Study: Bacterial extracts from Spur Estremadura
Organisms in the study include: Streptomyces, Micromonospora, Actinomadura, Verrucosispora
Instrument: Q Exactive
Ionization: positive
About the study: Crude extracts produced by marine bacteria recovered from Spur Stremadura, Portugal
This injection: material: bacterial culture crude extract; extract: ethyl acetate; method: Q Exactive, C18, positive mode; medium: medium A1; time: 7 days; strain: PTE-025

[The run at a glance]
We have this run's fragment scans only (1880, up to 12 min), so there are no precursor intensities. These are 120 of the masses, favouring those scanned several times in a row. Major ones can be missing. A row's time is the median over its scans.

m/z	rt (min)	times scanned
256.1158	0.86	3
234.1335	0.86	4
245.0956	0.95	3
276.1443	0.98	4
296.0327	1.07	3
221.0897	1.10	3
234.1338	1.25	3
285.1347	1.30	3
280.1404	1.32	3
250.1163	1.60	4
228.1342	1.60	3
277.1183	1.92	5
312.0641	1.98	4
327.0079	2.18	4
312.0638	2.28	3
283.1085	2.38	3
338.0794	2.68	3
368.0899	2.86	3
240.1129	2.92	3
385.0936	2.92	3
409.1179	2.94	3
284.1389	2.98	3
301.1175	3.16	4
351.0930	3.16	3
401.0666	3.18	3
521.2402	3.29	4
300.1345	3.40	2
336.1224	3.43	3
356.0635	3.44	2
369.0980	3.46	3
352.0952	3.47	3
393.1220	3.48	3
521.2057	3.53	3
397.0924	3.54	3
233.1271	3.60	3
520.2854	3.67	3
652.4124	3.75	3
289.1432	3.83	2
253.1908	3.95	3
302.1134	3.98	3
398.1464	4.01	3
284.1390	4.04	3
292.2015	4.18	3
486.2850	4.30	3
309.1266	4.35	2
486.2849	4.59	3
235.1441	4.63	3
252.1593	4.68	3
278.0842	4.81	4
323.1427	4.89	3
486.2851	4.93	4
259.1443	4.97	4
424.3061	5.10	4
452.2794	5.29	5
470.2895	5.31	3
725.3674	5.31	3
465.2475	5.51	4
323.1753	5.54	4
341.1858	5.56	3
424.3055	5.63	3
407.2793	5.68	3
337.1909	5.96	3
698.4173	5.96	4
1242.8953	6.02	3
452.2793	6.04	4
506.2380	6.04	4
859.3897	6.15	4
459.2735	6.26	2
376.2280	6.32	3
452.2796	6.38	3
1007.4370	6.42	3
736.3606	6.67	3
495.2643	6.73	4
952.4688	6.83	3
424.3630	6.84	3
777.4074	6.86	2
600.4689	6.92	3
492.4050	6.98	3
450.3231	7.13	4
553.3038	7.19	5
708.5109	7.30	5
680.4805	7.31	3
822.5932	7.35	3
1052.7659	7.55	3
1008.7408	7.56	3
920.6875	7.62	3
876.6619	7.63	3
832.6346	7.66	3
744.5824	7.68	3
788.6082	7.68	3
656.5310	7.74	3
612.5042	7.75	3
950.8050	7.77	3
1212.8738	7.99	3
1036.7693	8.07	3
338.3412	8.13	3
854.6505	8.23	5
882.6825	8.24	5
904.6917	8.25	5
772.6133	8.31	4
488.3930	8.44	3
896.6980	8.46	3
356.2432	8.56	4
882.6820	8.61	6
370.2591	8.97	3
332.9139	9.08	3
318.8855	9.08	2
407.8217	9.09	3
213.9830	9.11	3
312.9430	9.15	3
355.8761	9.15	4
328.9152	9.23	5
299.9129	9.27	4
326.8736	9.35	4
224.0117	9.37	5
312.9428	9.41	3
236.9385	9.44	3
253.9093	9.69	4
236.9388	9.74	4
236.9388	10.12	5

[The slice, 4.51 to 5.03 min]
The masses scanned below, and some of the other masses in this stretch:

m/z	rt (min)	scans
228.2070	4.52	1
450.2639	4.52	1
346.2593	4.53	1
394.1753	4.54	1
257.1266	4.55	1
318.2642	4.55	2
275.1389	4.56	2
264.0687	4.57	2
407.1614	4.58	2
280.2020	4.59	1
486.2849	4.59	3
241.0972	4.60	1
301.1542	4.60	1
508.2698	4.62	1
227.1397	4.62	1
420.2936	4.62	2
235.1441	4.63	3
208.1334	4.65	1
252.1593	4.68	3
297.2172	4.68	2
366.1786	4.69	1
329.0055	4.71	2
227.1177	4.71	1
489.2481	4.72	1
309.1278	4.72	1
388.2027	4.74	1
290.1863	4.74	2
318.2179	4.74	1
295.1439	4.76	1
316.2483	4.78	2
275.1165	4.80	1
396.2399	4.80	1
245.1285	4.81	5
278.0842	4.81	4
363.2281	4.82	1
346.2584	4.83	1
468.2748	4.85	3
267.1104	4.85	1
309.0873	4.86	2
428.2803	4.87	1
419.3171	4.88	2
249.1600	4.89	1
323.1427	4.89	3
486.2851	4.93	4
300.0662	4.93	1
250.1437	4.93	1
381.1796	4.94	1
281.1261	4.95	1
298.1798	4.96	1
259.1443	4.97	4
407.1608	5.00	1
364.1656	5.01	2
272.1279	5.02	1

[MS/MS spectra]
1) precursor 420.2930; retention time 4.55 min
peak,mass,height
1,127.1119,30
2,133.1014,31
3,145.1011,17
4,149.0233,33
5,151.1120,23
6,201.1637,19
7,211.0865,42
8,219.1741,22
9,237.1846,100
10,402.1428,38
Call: Fragments with one fitting formula: 145.1011 C11H13+, 133.1014 C10H13+.

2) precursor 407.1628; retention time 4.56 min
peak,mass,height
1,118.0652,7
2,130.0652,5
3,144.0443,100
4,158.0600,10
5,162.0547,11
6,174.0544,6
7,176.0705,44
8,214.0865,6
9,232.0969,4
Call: Fragments with one fitting formula: 130.0652 C9H8N+, 118.0652 C8H8N+. Candidate ion formulas, none certain: C20H27N2O5S+ 0.44; C22H24N4O2P+ 0.10.

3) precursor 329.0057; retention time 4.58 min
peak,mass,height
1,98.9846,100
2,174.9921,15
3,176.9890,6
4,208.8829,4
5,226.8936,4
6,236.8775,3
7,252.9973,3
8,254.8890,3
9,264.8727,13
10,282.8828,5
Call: Likely inorganic or metal-containing ion. Estimated probability 0.80.

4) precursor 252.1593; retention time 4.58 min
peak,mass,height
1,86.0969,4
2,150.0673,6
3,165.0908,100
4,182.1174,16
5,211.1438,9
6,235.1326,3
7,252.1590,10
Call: Ion formula C14H22NO3+; adduct and structure open. Estimated probability 1.00. Class: Benzene and substituted derivatives.
Fragment ions:
165.0908 C10H13O2+ (loss of C4H9NO)
182.1174 C10H16NO2+ (loss of C4H6O)
252.1590 C14H22NO3+ precursor

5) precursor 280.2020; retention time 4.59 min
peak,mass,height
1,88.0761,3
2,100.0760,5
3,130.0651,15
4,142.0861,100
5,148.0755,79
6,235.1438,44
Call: Precursor loses C2H7N to 235.1438. Candidate ion formulas, none certain: C15H26N3O2+ 0.86. The first would be C15H25N3O2 as [M+H]+. Assuming C15H26N3O2+: fragment formulas: 235.1438 C13H19N2O2+, 148.0755 C9H10NO+, 142.0861 C7H12NO2+, 130.0651 C9H8N+, 100.0760 C5H10NO+.

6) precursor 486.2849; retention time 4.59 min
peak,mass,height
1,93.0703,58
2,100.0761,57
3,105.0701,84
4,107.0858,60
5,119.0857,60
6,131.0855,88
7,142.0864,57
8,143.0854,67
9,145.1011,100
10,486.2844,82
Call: Ion C28H40NO6+, likely [M+H]+ of C28H39NO6; structure open. Estimated probability 0.79.
Fragment ions:
93.0703 C7H9+
100.0761 C5H10NO+
105.0701 C8H9+
107.0858 C8H11+
119.0857 C9H11+
131.0855 C10H11+
142.0864 C7H12NO2+
143.0854 C11H11+
145.1011 C11H13+
486.2844 C28H40NO6+ precursor

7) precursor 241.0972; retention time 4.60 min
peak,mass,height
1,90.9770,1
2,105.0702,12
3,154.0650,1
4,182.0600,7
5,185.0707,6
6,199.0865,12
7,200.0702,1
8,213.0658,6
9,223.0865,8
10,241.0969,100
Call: Ion C14H13N2O2+, likely [M+H]+ of C14H12N2O2; structure open. Estimated probability 0.94.
Fragment ions:
105.0702 C8H9+ (loss of C6H4N2O2)
154.0650 C11H8N+ (loss of C3H5NO2)
182.0600 C12H8NO+ (loss of C2H5NO)
185.0707 C11H9N2O+ (loss of C3H4O)
199.0865 C12H11N2O+ (loss of C2H2O)
200.0702 C12H10NO2+ (loss of C2H3N)
213.0658 C12H9N2O2+ (loss of C2H4)
223.0865 C14H11N2O+ (loss of H2O)
241.0969 C14H13N2O2+ precursor
Candidates for C14H12N2O2 [M+H]+, with the chance of each:
CC(=O)Nc1ccc2[nH]c3ccc(O)cc3c2c1 (in silico) (0.04)
N-(5H-chromeno[3,4-c]pyridin-8-yl)acetamide, CC(=O)Nc1ccc2c(c1)OCc1cnccc1-2 (0.04)
N-(10H-phenoxazin-1-yl)acetamide, CC(=O)Nc1cccc2c1Nc1ccccc1O2 (0.03)
something else (0.89)

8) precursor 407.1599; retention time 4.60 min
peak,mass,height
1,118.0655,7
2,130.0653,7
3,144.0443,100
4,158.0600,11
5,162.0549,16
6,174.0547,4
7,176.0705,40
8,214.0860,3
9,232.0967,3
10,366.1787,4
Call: Candidate ion formulas, none certain: C23H23N2O5+ 0.82. The first would be C23H22N2O5 as [M+H]+. Assuming C23H23N2O5+: assigned product ions: 176.0705 C10H10NO2+, 174.0547 C10H8NO2+, 162.0549 C9H8NO2+, 158.0600 C10H8NO+, 144.0443 C9H6NO+, 130.0653 C9H8N+, 118.0655 C8H8N+.

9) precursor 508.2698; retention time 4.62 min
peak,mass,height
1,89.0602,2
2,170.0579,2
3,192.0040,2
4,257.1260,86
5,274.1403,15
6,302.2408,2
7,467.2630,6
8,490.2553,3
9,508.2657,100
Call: Comes out with scan 6, and the two masses fit one molecule, C28H39NO6, as [M+H]+ there and [M+Na]+ here. The ion is then C28H39NNaO6+.
Fragment ions:
257.1260 C12H19NO5+•
274.1403 C14H21NNaO3+
508.2657 C28H39NNaO6+ precursor

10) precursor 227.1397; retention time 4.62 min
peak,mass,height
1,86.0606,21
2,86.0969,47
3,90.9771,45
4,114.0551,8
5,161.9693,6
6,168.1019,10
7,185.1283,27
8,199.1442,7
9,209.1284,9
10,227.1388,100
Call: [M+H]+ of C11H18N2O3; a weak lead is cyclo(L-Leu-L-4-Hyp), CC(C)CC1NC(=O)C2CC(O)CN2C1=O or something close to it. Estimated probability 0.54. Class: Carboxylic acids and derivatives.
Fragment ions:
86.0606 C4H8NO+ (loss of C7H11NO2)
86.0969 C5H12N+ (loss of C6H7NO3)
114.0551 C5H8NO2+ (loss of C6H11NO)
168.1019 C9H14NO2+ (loss of C2H5NO)
185.1283 C9H17N2O2+ (loss of C2H2O)
199.1442 C10H19N2O2+ (loss of CO)
209.1284 C11H17N2O2+ (loss of H2O)
227.1388 C11H19N2O3+ precursor
Candidates for C11H18N2O3 [M+H]+, with the chance of each:
cyclo(L-Leu-L-4-Hyp), CC(C)CC1NC(=O)C2CC(O)CN2C1=O (0.09)
CCC(C)C1NC(=O)C2CC(O)CN2C1=O (0.03)
something else (0.88)

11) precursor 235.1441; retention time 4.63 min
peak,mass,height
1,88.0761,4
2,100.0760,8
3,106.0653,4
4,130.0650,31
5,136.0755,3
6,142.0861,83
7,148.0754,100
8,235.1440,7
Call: Ion C13H19N2O2+, likely [M+H]+ of C13H18N2O2; structure open. Estimated probability 0.87.
Fragment ions:
88.0761 C4H10NO+ (loss of C9H9NO)
100.0760 C5H10NO+ (loss of C8H9NO)
130.0650 C9H8N+ (loss of C4H11NO2)
142.0861 C7H12NO2+ (loss of C6H7N)
148.0754 C9H10NO+ (loss of C4H9NO)
235.1440 C13H19N2O2+ precursor

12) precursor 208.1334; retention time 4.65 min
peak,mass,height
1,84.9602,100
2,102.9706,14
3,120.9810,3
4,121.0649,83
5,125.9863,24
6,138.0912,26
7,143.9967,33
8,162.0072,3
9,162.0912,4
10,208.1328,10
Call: Ion formula C12H18NO2+; adduct and structure open. Some main peaks are unassigned, so the spectrum may be mixed.

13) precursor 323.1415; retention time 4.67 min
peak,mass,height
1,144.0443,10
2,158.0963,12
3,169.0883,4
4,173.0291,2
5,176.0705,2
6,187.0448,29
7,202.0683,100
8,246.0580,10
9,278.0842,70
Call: Precursor loses C2H7N to 278.0842. Fragments with one fitting formula: 158.0963 C11H12N+. Candidate ion formulas, none certain: C16H23N2O3S+ 0.44.

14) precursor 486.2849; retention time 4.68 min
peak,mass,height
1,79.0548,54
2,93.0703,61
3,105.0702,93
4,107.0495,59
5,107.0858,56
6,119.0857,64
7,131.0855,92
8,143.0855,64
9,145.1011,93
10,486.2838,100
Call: Ion C28H40NO6+, likely [M+H]+ of C28H39NO6; structure open. Estimated probability 0.80.
Fragment ions:
79.0548 C6H7+
93.0703 C7H9+
105.0702 C8H9+
107.0495 C7H7O+
107.0858 C8H11+
119.0857 C9H11+
131.0855 C10H11+
143.0855 C11H11+
145.1011 C11H13+
486.2838 C28H40NO6+ precursor

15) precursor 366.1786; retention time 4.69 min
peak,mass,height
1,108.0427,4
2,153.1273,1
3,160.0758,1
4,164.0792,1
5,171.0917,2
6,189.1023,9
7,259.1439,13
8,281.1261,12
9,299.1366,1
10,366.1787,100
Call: Ion C19H25N3NaO3+, likely [M+Na]+ of C19H25N3O3; structure open. Estimated probability 0.72.
Fragment ions:
108.0427 C4H7NNaO+
153.1273 C10H17O+
160.0758 C10H10NO+
164.0792 C6H11N3NaO+
171.0917 C11H11N2+ (loss of C8H14NNaO3)
189.1023 C11H13N2O+ (loss of C8H12NNaO2)
259.1439 C15H19N2O2+ (loss of C4H6NNaO)
281.1261 C15H18N2NaO2+ (loss of C4H7NO)
299.1366 C15H20N2NaO3+ (loss of C4H5N)
366.1787 C19H25N3NaO3+ precursor

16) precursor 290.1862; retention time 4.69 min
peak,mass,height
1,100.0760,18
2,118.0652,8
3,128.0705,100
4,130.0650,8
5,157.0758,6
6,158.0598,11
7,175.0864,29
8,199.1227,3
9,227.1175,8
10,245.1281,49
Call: Best ion formula, uncertain: C16H24N3O2+. Estimated probability 0.76.
Fragment ions:
100.0760 C5H10NO+ (loss of C11H14N2O)
118.0652 C8H8N+ (loss of C8H16N2O2)
128.0705 C6H10NO2+ (loss of C10H14N2)
130.0650 C9H8N+ (loss of C7H16N2O2)
157.0758 C10H9N2+ (loss of C6H15NO2)
158.0598 C10H8NO+ (loss of C6H16N2O)
175.0864 C10H11N2O+ (loss of C6H13NO)
227.1175 C14H15N2O+
245.1281 C14H17N2O2+ (loss of C2H7N)

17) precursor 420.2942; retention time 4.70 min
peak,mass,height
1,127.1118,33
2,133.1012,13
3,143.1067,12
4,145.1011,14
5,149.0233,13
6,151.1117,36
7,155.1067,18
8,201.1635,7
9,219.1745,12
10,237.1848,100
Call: Fragments with one fitting formula: 145.1011 C11H13+, 133.1012 C10H13+.

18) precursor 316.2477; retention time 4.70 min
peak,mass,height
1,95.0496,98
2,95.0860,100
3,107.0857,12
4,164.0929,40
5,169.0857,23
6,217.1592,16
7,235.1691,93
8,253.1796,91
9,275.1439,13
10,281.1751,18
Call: Ion formula C17H34NO4+; adduct and structure open. Estimated probability 0.92.
Fragment ions:
95.0496 C6H7O+
95.0860 C7H11+
107.0857 C8H11+
164.0929 C6H14NO4+ (loss of C11H20)
169.0857 C9H13O3+
217.1592 C15H21O+
235.1691 C15H23O2+
253.1796 C15H25O3+

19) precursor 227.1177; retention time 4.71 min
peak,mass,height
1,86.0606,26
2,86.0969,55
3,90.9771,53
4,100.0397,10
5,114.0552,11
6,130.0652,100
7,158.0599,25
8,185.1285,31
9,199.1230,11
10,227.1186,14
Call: Best ion formula, uncertain: C14H15N2O+. Estimated probability 0.76.
Fragment ions:
86.0606 C4H8NO+ (loss of C10H7N)
130.0652 C9H8N+ (loss of C5H7NO)
158.0599 C10H8NO+ (loss of C4H7N)
199.1230 C13H15N2+ (loss of CO)
227.1186 C14H15N2O+ precursor

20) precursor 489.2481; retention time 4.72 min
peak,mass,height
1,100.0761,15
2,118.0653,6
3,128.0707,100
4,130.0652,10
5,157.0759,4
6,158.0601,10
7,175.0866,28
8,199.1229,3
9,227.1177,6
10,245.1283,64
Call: The ion at 245.1283 would be the monomer if this is a proton-bound dimer. Fragments with one fitting formula: 130.0652 C9H8N+, 118.0653 C8H8N+, 100.0761 C5H10NO+.

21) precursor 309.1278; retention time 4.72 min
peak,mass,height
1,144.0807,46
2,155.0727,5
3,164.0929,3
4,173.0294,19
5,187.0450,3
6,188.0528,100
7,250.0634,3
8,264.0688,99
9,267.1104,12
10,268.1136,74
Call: Fragments with one fitting formula: 144.0807 C10H10N+. Candidate ion formulas, none certain: C15H21N2O3S+ 0.14.

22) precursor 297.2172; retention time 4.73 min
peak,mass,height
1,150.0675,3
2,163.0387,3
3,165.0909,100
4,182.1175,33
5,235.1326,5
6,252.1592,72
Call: [M+NH4]+ of C16H25NO3; a weak lead is N-[2-(3,4-dimethoxyphenyl)ethyl]hexanamide, CCCCCC(=O)NCCc1ccc(OC)c(OC)c1 or something close to it. Estimated probability 0.51.
Fragment ions:
165.0909 C10H13O2+ (loss of C6H16N2O)
182.1175 C10H16NO2+ (loss of C6H13NO)
252.1592 C14H22NO3+ (loss of C2H7N)
Candidates for C16H25NO3 [M+NH4]+, with the chance of each:
N-[2-(3,4-dimethoxyphenyl)ethyl]hexanamide, CCCCCC(=O)NCCc1ccc(OC)c(OC)c1 (0.41)
N-[2-(3,4-dimethoxyphenyl)ethyl]-4-methylpentanamide, COc1ccc(CCNC(=O)CCC(C)C)cc1OC (0.05)
something else (0.54)

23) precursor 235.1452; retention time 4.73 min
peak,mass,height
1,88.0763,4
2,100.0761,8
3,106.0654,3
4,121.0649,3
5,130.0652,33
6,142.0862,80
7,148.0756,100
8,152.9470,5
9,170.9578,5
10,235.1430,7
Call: Ion C13H19N2O2+, likely [M+H]+ of C13H18N2O2; structure open. Estimated probability 0.87.
Fragment ions:
88.0763 C4H10NO+ (loss of C9H9NO)
100.0761 C5H10NO+ (loss of C8H9NO)
130.0652 C9H8N+ (loss of C4H11NO2)
142.0862 C7H12NO2+ (loss of C6H7N)
148.0756 C9H10NO+ (loss of C4H9NO)
235.1430 C13H19N2O2+ precursor

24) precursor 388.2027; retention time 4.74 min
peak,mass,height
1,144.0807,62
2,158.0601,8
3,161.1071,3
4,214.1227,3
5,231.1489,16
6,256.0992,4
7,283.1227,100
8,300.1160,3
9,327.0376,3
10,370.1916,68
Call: Precursor loses H2O to 370.1916. Candidate ion formulas, none certain: C24H26N3O2+ 0.68. The first would be C24H25N3O2 as [M+H]+. Assuming C24H26N3O2+: peaks explained: 370.1916 C24H24N3O+, 283.1227 C20H15N2+, 231.1489 C14H19N2O+, 158.0601 C10H8NO+, 144.0807 C10H10N+.

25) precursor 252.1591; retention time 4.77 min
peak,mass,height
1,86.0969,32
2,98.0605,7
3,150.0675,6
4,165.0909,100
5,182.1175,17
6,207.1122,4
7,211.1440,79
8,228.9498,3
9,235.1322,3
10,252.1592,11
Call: [M+H]+ of C14H21NO3; a weak lead is N-[2-(3,4-dimethoxyphenyl)ethyl]-2-methylpropanamide, COc1ccc(CCNC(=O)C(C)C)cc1OC or something close to it. Estimated probability 0.50. Class: Benzene and substituted derivatives.
Fragment ions:
86.0969 C5H12N+ (loss of C9H10O3)
98.0605 C5H8NO+ (loss of C9H14O2)
165.0909 C10H13O2+ (loss of C4H9NO)
182.1175 C10H16NO2+ (loss of C4H6O)
252.1592 C14H22NO3+ precursor
Candidates for C14H21NO3 [M+H]+, with the chance of each:
N-[2-(3,4-dimethoxyphenyl)ethyl]-2-methylpropanamide, COc1ccc(CCNC(=O)C(C)C)cc1OC (0.34)
N-[2-(3,4-dimethoxyphenyl)ethyl]butanamide, CCCC(=O)NCCc1ccc(OC)c(OC)c1 (0.31)
something else (0.35)

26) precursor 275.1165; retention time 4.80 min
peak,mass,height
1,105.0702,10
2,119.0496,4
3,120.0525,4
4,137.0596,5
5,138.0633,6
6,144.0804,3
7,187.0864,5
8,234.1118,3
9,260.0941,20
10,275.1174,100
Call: Fragments with one fitting formula: 144.0804 C10H10N+, 105.0702 C8H9+.

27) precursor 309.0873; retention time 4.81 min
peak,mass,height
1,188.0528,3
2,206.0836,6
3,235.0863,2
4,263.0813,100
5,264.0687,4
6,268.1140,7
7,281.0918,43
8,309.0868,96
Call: Likely Flazin, O=C(O)c1cc2c([nH]c3ccccc32)c(-c2ccc(CO)o2)n1 (C17H12N2O4, [M+H]+). Estimated probability 0.76.
Fragment ions:
263.0813 C16H11N2O2+ (loss of CH2O2)
281.0918 C16H13N2O3+ (loss of CO)
309.0868 C17H13N2O4+ precursor
Candidates for C17H12N2O4 [M+H]+, with the chance of each:
Flazin, O=C(O)c1cc2c([nH]c3ccccc32)c(-c2ccc(CO)o2)n1 (0.76)
something else (0.24)

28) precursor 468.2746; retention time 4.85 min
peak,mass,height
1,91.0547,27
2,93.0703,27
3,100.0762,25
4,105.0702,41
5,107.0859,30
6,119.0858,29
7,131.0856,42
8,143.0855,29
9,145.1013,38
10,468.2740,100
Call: Ion formula C28H38NO5+; adduct and structure open. Estimated probability 0.99.
Fragment ions:
91.0547 C7H7+
93.0703 C7H9+
100.0762 C5H10NO+
105.0702 C8H9+
107.0859 C8H11+
119.0858 C9H11+
131.0856 C10H11+
143.0855 C11H11+
145.1013 C11H13+
468.2740 C28H38NO5+ precursor
Candidates for C28H39NO6 [M+H-H2O]+, with the chance of each:
Dracolactam B, CC1=CC=CC2OC(CC2O)C(O)C(O)C(C)C=CC=CC=CC(=O)NC(C)CC(O)C=CC=C1 (0.10)
something else (0.90)

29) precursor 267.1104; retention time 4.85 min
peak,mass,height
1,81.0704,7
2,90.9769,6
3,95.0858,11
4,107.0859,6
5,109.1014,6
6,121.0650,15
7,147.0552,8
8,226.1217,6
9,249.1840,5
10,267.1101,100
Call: Best ion formula, uncertain: C14H16N2NaO2+. Estimated probability 0.57.
Fragment ions:
81.0704 C6H9+ (loss of C8H7N2NaO2)
95.0858 C7H11+ (loss of C7H5N2NaO2)
107.0859 C8H11+ (loss of C6H5N2NaO2)
109.1014 C8H13+ (loss of C6H3N2NaO2)
121.0650 C8H9O+ (loss of C6H7N2NaO)
147.0552 C8H7N2O+ (loss of C6H9NaO)
267.1101 C14H16N2NaO2+ precursor

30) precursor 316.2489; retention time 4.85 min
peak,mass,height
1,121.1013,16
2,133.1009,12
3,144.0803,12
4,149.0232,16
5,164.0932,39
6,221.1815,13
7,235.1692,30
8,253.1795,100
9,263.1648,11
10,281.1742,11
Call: Best ion formula, uncertain: C17H34NO4+. Estimated probability 0.83.
Fragment ions:
121.1013 C9H13+
133.1009 C10H13+
235.1692 C15H23O2+
253.1795 C15H25O3+

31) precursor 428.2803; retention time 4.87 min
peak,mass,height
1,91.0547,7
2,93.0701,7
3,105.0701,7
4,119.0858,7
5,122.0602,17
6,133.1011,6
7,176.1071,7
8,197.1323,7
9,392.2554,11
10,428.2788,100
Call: Best ion formula, uncertain: C26H38NO4+. Estimated probability 0.59.
Fragment ions:
91.0547 C7H7+
93.0701 C7H9+
105.0701 C8H9+
119.0858 C9H11+
122.0602 C7H8NO+
133.1011 C10H13+
176.1071 C11H14NO+
197.1323 C15H17+
428.2788 C26H38NO4+ precursor

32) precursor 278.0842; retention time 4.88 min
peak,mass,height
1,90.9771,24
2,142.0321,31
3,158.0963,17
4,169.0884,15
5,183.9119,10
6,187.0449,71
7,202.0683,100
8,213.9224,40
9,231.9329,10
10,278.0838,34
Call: Best ion formula, uncertain: C14H16NO3S+. Estimated probability 0.63.
Fragment ions:
142.0321 C6H8NOS+ (loss of C8H8O2)
158.0963 C11H12N+ (loss of C3H4O3S)
169.0884 C12H11N+•
187.0449 C11H9NS+•
202.0683 C12H12NS+ (loss of C2H4O3)
278.0838 C14H16NO3S+ precursor

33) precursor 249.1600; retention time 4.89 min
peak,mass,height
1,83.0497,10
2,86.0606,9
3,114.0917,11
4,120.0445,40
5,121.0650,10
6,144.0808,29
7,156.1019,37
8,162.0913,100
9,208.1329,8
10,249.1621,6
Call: Ion C14H21N2O2+, likely [M+H]+ of C14H20N2O2; structure open. Estimated probability 0.70.
Fragment ions:
83.0497 C5H7O+ (loss of C9H14N2O)
86.0606 C4H8NO+ (loss of C10H13NO)
114.0917 C6H12NO+ (loss of C8H9NO)
120.0445 C7H6NO+ (loss of C7H15NO)
121.0650 C8H9O+ (loss of C6H12N2O)
144.0808 C10H10N+ (loss of C4H11NO2)
156.1019 C8H14NO2+ (loss of C6H7N)
162.0913 C10H12NO+ (loss of C4H9NO)
208.1329 C12H18NO2+ (loss of C2H3N)
249.1621 C14H21N2O2+ precursor
Candidates for C14H20N2O2 [M+H]+, with the chance of each:
4-morpholin-4-yl-N-phenylbutanamide, O=C(CCCN1CCOCC1)Nc1ccccc1 (0.34)
something else (0.66)

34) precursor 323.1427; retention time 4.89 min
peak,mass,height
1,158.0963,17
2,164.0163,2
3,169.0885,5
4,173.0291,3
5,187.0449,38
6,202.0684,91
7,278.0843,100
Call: Best ion formula, uncertain: C16H23N2O3S+. This ion alone may not settle the call. Estimated probability 0.60.
Fragment ions:
158.0963 C11H12N+ (loss of C5H11NO3S)
187.0449 C11H9NS+•
202.0684 C12H12NS+ (loss of C4H11NO3)
278.0843 C14H16NO3S+ (loss of C2H7N)

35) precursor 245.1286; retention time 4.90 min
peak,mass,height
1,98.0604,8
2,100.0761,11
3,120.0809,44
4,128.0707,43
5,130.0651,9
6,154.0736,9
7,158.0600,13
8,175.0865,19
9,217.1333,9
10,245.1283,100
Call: Ion formula C14H17N2O2+; adduct and structure open. Estimated probability 1.00.
Fragment ions:
98.0604 C5H8NO+ (loss of C9H9NO)
100.0761 C5H10NO+ (loss of C9H7NO)
120.0809 C8H10N+ (loss of C6H7NO2)
128.0707 C6H10NO2+ (loss of C8H7N)
130.0651 C9H8N+ (loss of C5H9NO2)
154.0736 C7H10N2O2+•
158.0600 C10H8NO+ (loss of C4H9NO)
175.0865 C10H11N2O+ (loss of C4H6O)
217.1333 C13H17N2O+ (loss of CO)
245.1283 C14H17N2O2+ precursor

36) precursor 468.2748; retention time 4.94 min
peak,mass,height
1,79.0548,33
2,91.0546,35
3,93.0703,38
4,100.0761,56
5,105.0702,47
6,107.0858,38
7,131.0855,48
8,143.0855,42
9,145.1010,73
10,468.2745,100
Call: Ion formula C28H38NO5+; adduct and structure open. Estimated probability 0.99.
Fragment ions:
79.0548 C6H7+
91.0546 C7H7+
93.0703 C7H9+
100.0761 C5H10NO+
105.0702 C8H9+
107.0858 C8H11+
131.0855 C10H11+
143.0855 C11H11+
145.1010 C11H13+
468.2745 C28H38NO5+ precursor
Candidates for C28H39NO6 [M+H-H2O]+, with the chance of each:
Dracolactam B, CC1=CC=CC2OC(CC2O)C(O)C(O)C(C)C=CC=CC=CC(=O)NC(C)CC(O)C=CC=C1 (0.10)
something else (0.90)

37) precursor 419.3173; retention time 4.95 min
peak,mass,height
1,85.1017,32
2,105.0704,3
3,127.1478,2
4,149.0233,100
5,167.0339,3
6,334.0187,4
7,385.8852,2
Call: Ion C26H43O4+, likely [M+H]+ of C26H42O4; structure open. Estimated probability 0.98. Class: Benzene and substituted derivatives.
Fragment ions:
85.1017 C6H13+
149.0233 C8H5O3+

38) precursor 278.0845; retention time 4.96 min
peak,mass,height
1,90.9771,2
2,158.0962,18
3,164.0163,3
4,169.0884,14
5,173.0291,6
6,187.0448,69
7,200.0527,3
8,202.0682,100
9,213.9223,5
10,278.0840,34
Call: Best ion formula, uncertain: C14H16NO3S+. Estimated probability 0.63.
Fragment ions:
158.0962 C11H12N+ (loss of C3H4O3S)
169.0884 C12H11N+•
187.0448 C11H9NS+•
202.0682 C12H12NS+ (loss of C2H4O3)
278.0840 C14H16NO3S+ precursor

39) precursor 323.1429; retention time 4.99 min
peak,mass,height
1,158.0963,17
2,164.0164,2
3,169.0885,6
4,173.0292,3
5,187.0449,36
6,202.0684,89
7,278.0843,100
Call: Precursor loses C2H7N to 278.0843. Candidate ion formulas, none certain: C16H23N2O3S+ 0.59. The first would be C16H22N2O3S as [M+H]+. Assuming C16H23N2O3S+: assigned ions: 278.0843 C14H16NO3S+, 202.0684 C12H12NS+, 158.0963 C11H12N+.

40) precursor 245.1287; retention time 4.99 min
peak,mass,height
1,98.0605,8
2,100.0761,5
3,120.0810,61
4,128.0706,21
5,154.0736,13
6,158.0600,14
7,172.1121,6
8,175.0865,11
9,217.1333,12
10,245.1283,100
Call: Ion formula C14H17N2O2+; adduct and structure open. Estimated probability 1.00.
Fragment ions:
98.0605 C5H8NO+ (loss of C9H9NO)
100.0761 C5H10NO+ (loss of C9H7NO)
120.0810 C8H10N+ (loss of C6H7NO2)
128.0706 C6H10NO2+ (loss of C8H7N)
154.0736 C7H10N2O2+•
158.0600 C10H8NO+ (loss of C4H9NO)
172.1121 C12H14N+ (loss of C2H3NO2)
175.0865 C10H11N2O+ (loss of C4H6O)
217.1333 C13H17N2O+ (loss of CO)
245.1283 C14H17N2O2+ precursor

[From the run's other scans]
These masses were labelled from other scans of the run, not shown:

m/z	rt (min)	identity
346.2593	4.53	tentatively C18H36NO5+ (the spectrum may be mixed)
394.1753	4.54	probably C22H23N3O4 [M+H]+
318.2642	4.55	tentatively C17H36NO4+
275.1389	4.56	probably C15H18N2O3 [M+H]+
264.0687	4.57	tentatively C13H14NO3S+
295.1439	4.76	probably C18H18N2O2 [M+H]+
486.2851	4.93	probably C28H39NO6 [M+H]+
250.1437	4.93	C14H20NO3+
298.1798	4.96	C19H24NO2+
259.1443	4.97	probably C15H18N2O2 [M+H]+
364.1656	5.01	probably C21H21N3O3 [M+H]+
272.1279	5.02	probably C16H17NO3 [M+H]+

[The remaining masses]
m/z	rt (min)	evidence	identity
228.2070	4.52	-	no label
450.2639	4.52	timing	probably [M+H-2H2O]+ of the molecule that gives 486.2849 (C28H39NO6)
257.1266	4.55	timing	probably [M+Na]+ of the molecule that gives 235.1441 (C13H18N2O2)
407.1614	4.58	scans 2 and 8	no label
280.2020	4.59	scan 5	no label
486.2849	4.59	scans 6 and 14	probably C28H39NO6 [M+H]+
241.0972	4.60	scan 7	probably C14H12N2O2 [M+H]+
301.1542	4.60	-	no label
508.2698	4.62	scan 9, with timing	probably [M+Na]+ of the molecule that gives 486.2849 (C28H39NO6)
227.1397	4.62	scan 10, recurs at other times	tentatively cyclo(L-Leu-L-4-Hyp) or an isomer, C11H18N2O3 [M+H]+ (perhaps background, or a peak's tail)
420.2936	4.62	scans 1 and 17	no label
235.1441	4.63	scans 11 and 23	probably C13H18N2O2 [M+H]+
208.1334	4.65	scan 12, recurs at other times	probably C12H18NO2+ (the spectrum may be mixed) (perhaps background, or a peak's tail)
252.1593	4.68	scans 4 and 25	tentatively N-[2-(3,4-dimethoxyphenyl)ethyl]-2-methylpropanamide or an isomer, C14H21NO3 [M+H]+
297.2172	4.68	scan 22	tentatively N-[2-(3,4-dimethoxyphenyl)ethyl]hexanamide or an isomer, C16H25NO3 [M+NH4]+
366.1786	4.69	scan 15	probably C19H25N3O3 [M+Na]+
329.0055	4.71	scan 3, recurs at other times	probably an inorganic or metal-containing ion (perhaps background, or a peak's tail)
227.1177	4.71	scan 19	tentatively C14H15N2O+
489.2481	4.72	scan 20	no label
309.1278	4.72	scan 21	no label
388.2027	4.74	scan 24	no label
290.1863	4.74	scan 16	tentatively C16H24N3O2+
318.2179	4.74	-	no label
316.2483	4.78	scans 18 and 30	C17H34NO4+
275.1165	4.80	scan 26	no label
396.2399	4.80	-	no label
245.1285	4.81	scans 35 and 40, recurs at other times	C14H17N2O2+ (perhaps background, or a peak's tail)
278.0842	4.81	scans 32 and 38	tentatively C14H16NO3S+
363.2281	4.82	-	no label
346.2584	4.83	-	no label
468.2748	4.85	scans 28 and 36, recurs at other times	C28H38NO5+ (perhaps background, or a peak's tail)
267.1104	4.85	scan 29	tentatively C14H16N2NaO2+
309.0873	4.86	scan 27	likely Flazin, C17H12N2O4 [M+H]+
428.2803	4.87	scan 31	tentatively C26H38NO4+
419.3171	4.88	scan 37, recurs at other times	probably C26H42O4 [M+H]+ (perhaps background, or a peak's tail)
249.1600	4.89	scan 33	probably C14H20N2O2 [M+H]+
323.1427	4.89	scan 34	tentatively C16H23N2O3S+
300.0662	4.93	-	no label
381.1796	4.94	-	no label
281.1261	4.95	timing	probably [M+Na]+ of the molecule that gives 259.1443 (C15H18N2O2)
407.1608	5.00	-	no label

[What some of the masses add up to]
- At 4.59 min, 3 masses probably come from one molecule, C28H39NO6: 486.2849 [M+H]+, 508.2698 [M+Na]+ and 450.2639 [M+H-2H2O]+.
- At 4.63 min, 2 masses probably come from one molecule, C13H18N2O2: 235.1441 [M+H]+ and 257.1266 [M+Na]+.
- At 4.97 min, 2 masses probably come from one molecule, C15H18N2O2: 259.1443 [M+H]+ and 281.1261 [M+Na]+.